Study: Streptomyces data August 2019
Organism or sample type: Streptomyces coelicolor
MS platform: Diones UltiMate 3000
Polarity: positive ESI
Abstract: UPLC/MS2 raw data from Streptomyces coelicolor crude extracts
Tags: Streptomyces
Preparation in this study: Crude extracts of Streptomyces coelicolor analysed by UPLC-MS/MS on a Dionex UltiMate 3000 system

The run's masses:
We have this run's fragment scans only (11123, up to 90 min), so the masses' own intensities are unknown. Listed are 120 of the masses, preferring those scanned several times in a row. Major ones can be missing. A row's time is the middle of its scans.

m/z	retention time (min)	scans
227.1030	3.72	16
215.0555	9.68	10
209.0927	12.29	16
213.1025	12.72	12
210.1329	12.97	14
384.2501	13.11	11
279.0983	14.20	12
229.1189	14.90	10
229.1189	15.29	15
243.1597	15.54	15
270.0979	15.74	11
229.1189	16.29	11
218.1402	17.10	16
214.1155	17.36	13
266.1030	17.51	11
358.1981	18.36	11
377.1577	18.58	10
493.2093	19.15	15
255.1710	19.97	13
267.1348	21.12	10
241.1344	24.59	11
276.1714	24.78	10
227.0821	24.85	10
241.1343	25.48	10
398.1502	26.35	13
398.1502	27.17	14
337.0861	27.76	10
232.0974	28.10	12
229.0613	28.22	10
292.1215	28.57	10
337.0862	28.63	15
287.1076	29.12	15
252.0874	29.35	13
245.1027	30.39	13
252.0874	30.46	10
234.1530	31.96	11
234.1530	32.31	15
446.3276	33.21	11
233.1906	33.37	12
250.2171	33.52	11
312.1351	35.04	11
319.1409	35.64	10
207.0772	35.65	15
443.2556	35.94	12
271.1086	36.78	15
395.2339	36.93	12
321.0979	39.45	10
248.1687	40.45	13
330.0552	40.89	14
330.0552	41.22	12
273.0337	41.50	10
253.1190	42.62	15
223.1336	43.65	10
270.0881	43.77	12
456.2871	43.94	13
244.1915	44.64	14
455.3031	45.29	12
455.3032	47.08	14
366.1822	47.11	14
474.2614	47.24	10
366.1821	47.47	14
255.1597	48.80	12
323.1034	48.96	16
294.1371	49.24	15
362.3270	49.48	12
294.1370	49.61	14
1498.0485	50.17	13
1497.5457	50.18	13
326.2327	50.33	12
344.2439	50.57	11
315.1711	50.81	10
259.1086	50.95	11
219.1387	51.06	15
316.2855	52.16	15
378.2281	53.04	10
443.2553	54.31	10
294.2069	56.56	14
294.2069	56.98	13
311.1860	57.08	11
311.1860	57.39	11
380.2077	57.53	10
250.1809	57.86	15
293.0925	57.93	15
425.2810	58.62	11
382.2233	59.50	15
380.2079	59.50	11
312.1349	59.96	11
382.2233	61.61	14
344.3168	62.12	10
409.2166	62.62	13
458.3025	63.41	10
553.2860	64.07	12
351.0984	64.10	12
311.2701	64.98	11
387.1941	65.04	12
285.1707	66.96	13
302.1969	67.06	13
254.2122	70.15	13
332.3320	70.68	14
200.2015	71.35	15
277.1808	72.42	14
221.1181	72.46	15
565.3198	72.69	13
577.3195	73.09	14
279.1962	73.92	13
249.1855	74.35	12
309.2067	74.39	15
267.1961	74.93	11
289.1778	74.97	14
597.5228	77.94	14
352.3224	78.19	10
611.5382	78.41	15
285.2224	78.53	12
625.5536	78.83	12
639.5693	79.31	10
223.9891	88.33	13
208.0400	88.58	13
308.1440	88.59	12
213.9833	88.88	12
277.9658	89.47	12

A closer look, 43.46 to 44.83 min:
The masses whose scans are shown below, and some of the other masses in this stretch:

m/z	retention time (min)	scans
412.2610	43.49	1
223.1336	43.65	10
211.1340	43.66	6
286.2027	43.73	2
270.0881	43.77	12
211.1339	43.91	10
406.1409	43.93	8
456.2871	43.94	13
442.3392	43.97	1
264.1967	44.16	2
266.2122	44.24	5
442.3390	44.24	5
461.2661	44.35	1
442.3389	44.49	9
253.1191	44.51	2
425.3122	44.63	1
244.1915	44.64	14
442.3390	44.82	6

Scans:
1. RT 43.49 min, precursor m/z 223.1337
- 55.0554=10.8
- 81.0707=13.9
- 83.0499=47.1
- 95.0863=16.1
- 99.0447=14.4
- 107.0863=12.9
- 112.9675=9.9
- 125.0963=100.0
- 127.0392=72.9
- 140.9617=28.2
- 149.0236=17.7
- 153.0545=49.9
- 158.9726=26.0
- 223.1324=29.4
Ion formula C13H19O3+; adduct and structure open.
Annotated peaks:
81.0707: C6H9+
83.0499: C5H7O+
95.0863: C7H11+
99.0447: C5H7O2+
107.0863: C8H11+
125.0963: C8H13O+
127.0392: C6H7O3+
153.0545: C8H9O3+
223.1324: C13H19O3+ (precursor)

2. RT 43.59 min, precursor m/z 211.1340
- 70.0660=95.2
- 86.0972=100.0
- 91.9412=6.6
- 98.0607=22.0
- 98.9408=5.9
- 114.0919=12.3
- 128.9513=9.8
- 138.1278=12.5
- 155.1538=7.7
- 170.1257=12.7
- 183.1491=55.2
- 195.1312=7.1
No formula scored well. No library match.

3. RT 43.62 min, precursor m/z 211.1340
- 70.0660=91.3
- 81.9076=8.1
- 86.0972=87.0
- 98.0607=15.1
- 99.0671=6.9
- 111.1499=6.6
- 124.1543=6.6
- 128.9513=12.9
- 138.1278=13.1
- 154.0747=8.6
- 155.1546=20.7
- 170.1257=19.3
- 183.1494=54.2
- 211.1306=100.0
No formula scored well. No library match.

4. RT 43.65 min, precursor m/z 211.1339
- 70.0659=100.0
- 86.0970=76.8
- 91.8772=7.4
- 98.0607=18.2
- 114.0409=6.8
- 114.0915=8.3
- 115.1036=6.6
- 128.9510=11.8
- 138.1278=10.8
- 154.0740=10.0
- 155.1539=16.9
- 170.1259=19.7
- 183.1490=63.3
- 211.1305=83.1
No formula scored well. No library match.

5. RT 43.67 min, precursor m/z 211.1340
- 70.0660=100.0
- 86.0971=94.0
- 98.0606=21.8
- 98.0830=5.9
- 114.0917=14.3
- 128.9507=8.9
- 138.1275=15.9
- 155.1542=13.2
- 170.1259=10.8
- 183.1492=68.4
No formula scored well. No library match.

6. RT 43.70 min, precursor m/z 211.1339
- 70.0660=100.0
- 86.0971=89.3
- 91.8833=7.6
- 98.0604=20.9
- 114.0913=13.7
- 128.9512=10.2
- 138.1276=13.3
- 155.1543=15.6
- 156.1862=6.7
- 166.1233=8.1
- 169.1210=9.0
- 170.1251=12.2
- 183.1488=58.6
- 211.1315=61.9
By mass alone: 166.1233 C10H16NO+. No formula scored well. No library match.

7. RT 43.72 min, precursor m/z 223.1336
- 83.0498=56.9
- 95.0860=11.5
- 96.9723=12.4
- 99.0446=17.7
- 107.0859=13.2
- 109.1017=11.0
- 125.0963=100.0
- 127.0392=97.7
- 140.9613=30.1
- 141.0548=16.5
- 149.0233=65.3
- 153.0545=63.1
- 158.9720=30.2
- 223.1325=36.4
Ion formula C13H19O3+; adduct and structure open.
Annotated peaks:
83.0498: C5H7O+
95.0860: C7H11+
99.0446: C5H7O2+
107.0859: C8H11+
109.1017: C8H13+
125.0963: C8H13O+
127.0392: C6H7O3+
141.0548: C7H9O3+
153.0545: C8H9O3+
223.1325: C13H19O3+ (precursor)

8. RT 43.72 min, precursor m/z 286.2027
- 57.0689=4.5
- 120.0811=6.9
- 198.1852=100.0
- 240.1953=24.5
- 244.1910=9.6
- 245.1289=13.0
Ion formula probably C15H28NO4+. Class: Carboxylic acids and derivatives.
Annotated peaks:
120.0811: C8H10N+
198.1852: C12H24NO+
240.1953: C14H26NO2+
244.1910: C13H26NO3+

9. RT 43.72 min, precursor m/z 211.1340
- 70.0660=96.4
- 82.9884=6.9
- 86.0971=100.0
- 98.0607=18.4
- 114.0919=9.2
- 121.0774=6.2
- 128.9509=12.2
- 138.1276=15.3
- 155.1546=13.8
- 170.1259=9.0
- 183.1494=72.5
No formula scored well. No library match.

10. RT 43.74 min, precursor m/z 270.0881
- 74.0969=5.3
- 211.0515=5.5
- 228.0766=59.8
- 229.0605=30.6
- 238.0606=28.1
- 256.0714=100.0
Ion formula C14H12N3O3+; adduct and structure open. Class: Harmala alkaloids.
Annotated peaks:
228.0766: C12H10N3O2+
229.0605: C12H9N2O3+
238.0606: C13H8N3O2+
256.0714: C13H10N3O3+

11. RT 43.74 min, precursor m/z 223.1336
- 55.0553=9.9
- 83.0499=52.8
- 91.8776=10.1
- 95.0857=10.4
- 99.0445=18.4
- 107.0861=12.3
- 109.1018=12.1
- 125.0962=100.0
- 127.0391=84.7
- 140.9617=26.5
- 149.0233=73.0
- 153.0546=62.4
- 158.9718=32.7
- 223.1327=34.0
Ion formula C13H19O3+; adduct and structure open.
Annotated peaks:
83.0499: C5H7O+
95.0857: C7H11+
99.0445: C5H7O2+
107.0861: C8H11+
109.1018: C8H13+
125.0962: C8H13O+
127.0391: C6H7O3+
153.0546: C8H9O3+
223.1327: C13H19O3+ (precursor)

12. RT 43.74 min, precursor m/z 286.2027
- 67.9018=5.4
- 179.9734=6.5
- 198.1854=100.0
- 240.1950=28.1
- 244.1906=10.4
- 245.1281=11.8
Ion formula probably C15H28NO4+. Class: Carboxylic acids and derivatives.
Annotated peaks:
198.1854: C12H24NO+
244.1906: C13H26NO3+

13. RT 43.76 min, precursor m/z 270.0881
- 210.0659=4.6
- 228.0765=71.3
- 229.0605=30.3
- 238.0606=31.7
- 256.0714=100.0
Ion formula C14H12N3O3+; adduct and structure open. Class: Harmala alkaloids.
Annotated peaks:
210.0659: C12H8N3O+
228.0765: C12H10N3O2+
229.0605: C12H9N2O3+
238.0606: C13H8N3O2+
256.0714: C13H10N3O3+

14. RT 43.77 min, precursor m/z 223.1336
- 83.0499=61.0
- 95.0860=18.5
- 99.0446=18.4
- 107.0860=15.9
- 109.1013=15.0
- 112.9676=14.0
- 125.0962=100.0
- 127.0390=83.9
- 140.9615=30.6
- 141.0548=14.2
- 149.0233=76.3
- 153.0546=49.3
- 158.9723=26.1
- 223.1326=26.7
Ion formula C13H19O3+; adduct and structure open.
Annotated peaks:
83.0499: C5H7O+
95.0860: C7H11+
99.0446: C5H7O2+
107.0860: C8H11+
109.1013: C8H13+
125.0962: C8H13O+
127.0390: C6H7O3+
141.0548: C7H9O3+
153.0546: C8H9O3+
223.1326: C13H19O3+ (precursor)

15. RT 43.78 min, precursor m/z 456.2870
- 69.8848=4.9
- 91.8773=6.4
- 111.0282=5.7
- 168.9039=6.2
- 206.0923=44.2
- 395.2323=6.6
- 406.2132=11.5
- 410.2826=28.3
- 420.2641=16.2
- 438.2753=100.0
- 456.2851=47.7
Losses from the precursor: H2O to 438.2753, 2 H2O to 420.2641. Candidate ion formulas, none certain: C26H38N3O4+ 0.95. Top candidate: [M+H]+ of C26H37N3O4. Under C26H38N3O4+: assigned product ions: 438.2753 C26H36N3O3+, 420.2641 C26H34N3O2+, 395.2323 C24H31N2O3+, 206.0923 C10H12N3O2+. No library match.

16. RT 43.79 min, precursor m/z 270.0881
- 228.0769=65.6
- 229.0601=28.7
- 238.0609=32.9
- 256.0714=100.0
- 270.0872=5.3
Likely formula C14H11N3O3 ([M+H]+, ion C14H12N3O3+). Class: Harmala alkaloids.
Candidates for C14H11N3O3 [M+H]+, with the chance of each:
49% methyl 1-carbamoyl-9H-pyrido[3,4-b]indole-3-carboxylate, COC(=O)c1cc2c([nH]c3ccccc32)c(C(N)=O)n1
8% COC(=O)c1cc2c([nH]c3ccccc32)c(C=NO)n1
43% other
Annotated peaks:
228.0769: C12H10N3O2+
229.0601: C12H9N2O3+
238.0609: C13H8N3O2+
256.0714: C13H10N3O3+
270.0872: C14H12N3O3+ (precursor)

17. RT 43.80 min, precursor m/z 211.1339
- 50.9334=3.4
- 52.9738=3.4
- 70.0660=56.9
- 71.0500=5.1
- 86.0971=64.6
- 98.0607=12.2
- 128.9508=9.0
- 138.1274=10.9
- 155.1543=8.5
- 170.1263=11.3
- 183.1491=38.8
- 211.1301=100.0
No formula scored well. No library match.

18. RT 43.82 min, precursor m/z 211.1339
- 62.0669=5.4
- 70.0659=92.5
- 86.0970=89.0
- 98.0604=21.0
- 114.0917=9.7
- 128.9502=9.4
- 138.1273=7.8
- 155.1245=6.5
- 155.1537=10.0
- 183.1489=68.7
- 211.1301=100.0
No formula scored well. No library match.

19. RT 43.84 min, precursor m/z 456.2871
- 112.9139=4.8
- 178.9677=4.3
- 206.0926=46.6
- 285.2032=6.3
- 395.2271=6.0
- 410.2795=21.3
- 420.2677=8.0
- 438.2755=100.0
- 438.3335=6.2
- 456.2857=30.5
Losses from the precursor: H2O to 438.2755. Candidate ion formulas, none certain: C26H38N3O4+ 0.95. Top candidate: [M+H]+ of C26H37N3O4. Under C26H38N3O4+: assigned ions: 438.2755 C26H36N3O3+, 410.2795 C25H36N3O2+, 206.0926 C10H12N3O2+. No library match.

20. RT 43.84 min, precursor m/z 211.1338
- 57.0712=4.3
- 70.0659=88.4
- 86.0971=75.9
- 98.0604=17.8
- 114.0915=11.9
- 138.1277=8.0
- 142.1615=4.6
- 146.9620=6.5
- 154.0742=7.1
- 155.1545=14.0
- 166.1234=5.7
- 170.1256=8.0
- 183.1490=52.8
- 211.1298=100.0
No formula scored well. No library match.

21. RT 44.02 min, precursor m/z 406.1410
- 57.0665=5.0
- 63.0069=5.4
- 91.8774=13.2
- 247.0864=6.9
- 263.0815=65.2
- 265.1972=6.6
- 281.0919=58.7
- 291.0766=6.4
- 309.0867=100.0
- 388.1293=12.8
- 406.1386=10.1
Likely formula C22H19N3O5 ([M+H]+, ion C22H20N3O5+).
Candidates for C22H19N3O5 [M+H]+, with the chance of each:
21% O=C(O)C1CCCN1C(=O)c1cc2c([nH]c3ccccc32)c(-c2ccc(CO)o2)n1 (in silico)
79% other
Annotated peaks:
63.0069: CH3O3+
247.0864: C16H11N2O+
263.0815: C16H11N2O2+
281.0919: C16H13N2O3+
291.0766: C17H11N2O3+
309.0867: C17H13N2O4+
388.1293: C22H18N3O4+
406.1386: C22H20N3O5+ (precursor)

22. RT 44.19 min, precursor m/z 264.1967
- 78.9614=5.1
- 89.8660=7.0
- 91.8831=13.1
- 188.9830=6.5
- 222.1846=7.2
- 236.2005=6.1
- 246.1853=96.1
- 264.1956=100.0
Likely formula C16H25NO2 ([M+H]+, ion C16H26NO2+).
Annotated peaks:
222.1846: C14H24NO+
236.2005: C15H26NO+
246.1853: C16H24NO+
264.1956: C16H26NO2+ (precursor)

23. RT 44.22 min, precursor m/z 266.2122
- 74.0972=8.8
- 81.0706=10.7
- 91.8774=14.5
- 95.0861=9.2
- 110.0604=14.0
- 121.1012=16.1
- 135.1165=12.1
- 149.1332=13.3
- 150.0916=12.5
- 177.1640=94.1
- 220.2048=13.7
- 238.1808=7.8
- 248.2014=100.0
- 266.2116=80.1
Likely formula C16H27NO2 ([M+H]+, ion C16H28NO2+).
Annotated peaks:
74.0972: C4H12N+
81.0706: C6H9+
95.0861: C7H11+
110.0604: C6H8NO+
121.1012: C9H13+
135.1165: C10H15+
149.1332: C11H17+
150.0916: C9H12NO+
177.1640: C13H21+
238.1808: C14H24NO2+
248.2014: C16H26NO+
266.2116: C16H28NO2+ (precursor)

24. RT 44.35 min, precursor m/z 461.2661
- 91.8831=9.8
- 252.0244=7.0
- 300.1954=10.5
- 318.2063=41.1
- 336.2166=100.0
Candidate ion formulas, none certain: C25H37N2O6+ 0.41. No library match.

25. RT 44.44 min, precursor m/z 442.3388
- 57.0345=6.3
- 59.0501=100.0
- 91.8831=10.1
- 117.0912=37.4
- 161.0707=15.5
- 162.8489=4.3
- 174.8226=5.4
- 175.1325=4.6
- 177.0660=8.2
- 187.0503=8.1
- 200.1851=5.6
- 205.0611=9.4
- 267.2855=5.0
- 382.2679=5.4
[M+NH4]+ of C21H44O8, probably PPG (7), CC(O)COC(C)COC(C)COC(C)COC(C)COC(C)COC(C)CO. Class: Organooxygen compounds.
Candidates for C21H44O8 [M+NH4]+, with the chance of each:
85% PPG (7), CC(O)COC(C)COC(C)COC(C)COC(C)COC(C)COC(C)CO
15% other
Annotated peaks:
57.0345: C3H5O+
59.0501: C3H7O+
117.0912: C6H13O2+
175.1325: C9H19O3+

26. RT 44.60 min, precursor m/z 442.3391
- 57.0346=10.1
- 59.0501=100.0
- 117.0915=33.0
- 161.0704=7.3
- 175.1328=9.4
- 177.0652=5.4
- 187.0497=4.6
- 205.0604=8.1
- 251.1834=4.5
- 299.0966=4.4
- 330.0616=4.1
[M+NH4]+ of C21H44O8, probably PPG (7), CC(O)COC(C)COC(C)COC(C)COC(C)COC(C)COC(C)CO. Class: Organooxygen compounds. A better scan would help confirm this.
Candidates for C21H44O8 [M+NH4]+, with the chance of each:
81% PPG (7), CC(O)COC(C)COC(C)COC(C)COC(C)COC(C)COC(C)CO
19% other
Annotated peaks:
57.0346: C3H5O+
59.0501: C3H7O+
117.0915: C6H13O2+
175.1328: C9H19O3+

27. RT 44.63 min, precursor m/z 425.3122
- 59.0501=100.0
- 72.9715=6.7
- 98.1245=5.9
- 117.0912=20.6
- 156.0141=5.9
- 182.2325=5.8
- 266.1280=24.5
C21H44O8, seen as [M+H]+; assigned to PPG (7), CC(O)COC(C)COC(C)COC(C)COC(C)COC(C)COC(C)CO. Class: Organooxygen compounds. A better scan would help confirm this.
Candidates for C21H44O8 [M+H]+, with the chance of each:
92% PPG (7), CC(O)COC(C)COC(C)COC(C)COC(C)COC(C)COC(C)CO
8% other
Annotated peaks:
59.0501: C3H7O+
117.0912: C6H13O2+

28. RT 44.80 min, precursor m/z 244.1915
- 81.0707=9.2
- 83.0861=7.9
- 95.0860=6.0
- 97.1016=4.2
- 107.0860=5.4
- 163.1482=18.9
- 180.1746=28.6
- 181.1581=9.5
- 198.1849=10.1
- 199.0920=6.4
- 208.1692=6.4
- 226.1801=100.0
Likely formula C13H25NO3 ([M+H]+, ion C13H26NO3+). Class: Fatty Acyls.
Candidates for C13H25NO3 [M+H]+, with the chance of each:
21% 13-amino-13-oxotridecanoic acid, NC(=O)CCCCCCCCCCCC(=O)O (in silico)
79% other
Annotated peaks:
81.0707: C6H9+
83.0861: C6H11+
95.0860: C7H11+
97.1016: C7H13+
107.0860: C8H11+
163.1482: C12H19+
180.1746: C12H22N+
181.1581: C12H21O+
198.1849: C12H24NO+
208.1692: C13H22NO+
226.1801: C13H24NO2+

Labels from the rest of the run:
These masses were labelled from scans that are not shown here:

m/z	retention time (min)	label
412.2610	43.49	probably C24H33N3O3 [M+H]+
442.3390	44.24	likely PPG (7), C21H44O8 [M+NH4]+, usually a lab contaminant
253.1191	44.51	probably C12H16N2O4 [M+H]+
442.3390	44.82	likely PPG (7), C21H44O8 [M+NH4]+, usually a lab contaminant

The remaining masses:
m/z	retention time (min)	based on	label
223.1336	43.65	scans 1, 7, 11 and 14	C13H19O3+
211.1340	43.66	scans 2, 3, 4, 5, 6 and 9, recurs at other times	no label (perhaps background, or a peak's tail)
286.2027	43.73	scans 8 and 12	tentatively C15H28NO4+
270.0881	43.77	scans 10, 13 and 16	probably C14H11N3O3 [M+H]+
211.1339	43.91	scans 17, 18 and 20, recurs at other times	no label (perhaps background, or a peak's tail)
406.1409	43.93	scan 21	probably C22H19N3O5 [M+H]+
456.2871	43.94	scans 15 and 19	no label
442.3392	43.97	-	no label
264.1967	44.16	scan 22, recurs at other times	probably C16H25NO2 [M+H]+ (perhaps background, or a peak's tail)
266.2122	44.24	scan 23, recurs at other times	probably C16H27NO2 [M+H]+ (perhaps background, or a peak's tail)
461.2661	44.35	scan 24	no label
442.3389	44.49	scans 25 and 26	likely PPG (7), C21H44O8 [M+NH4]+, usually a lab contaminant
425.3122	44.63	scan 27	likely PPG (7), C21H44O8 [M+H]+, usually a lab contaminant
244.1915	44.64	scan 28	probably C13H25NO3 [M+H]+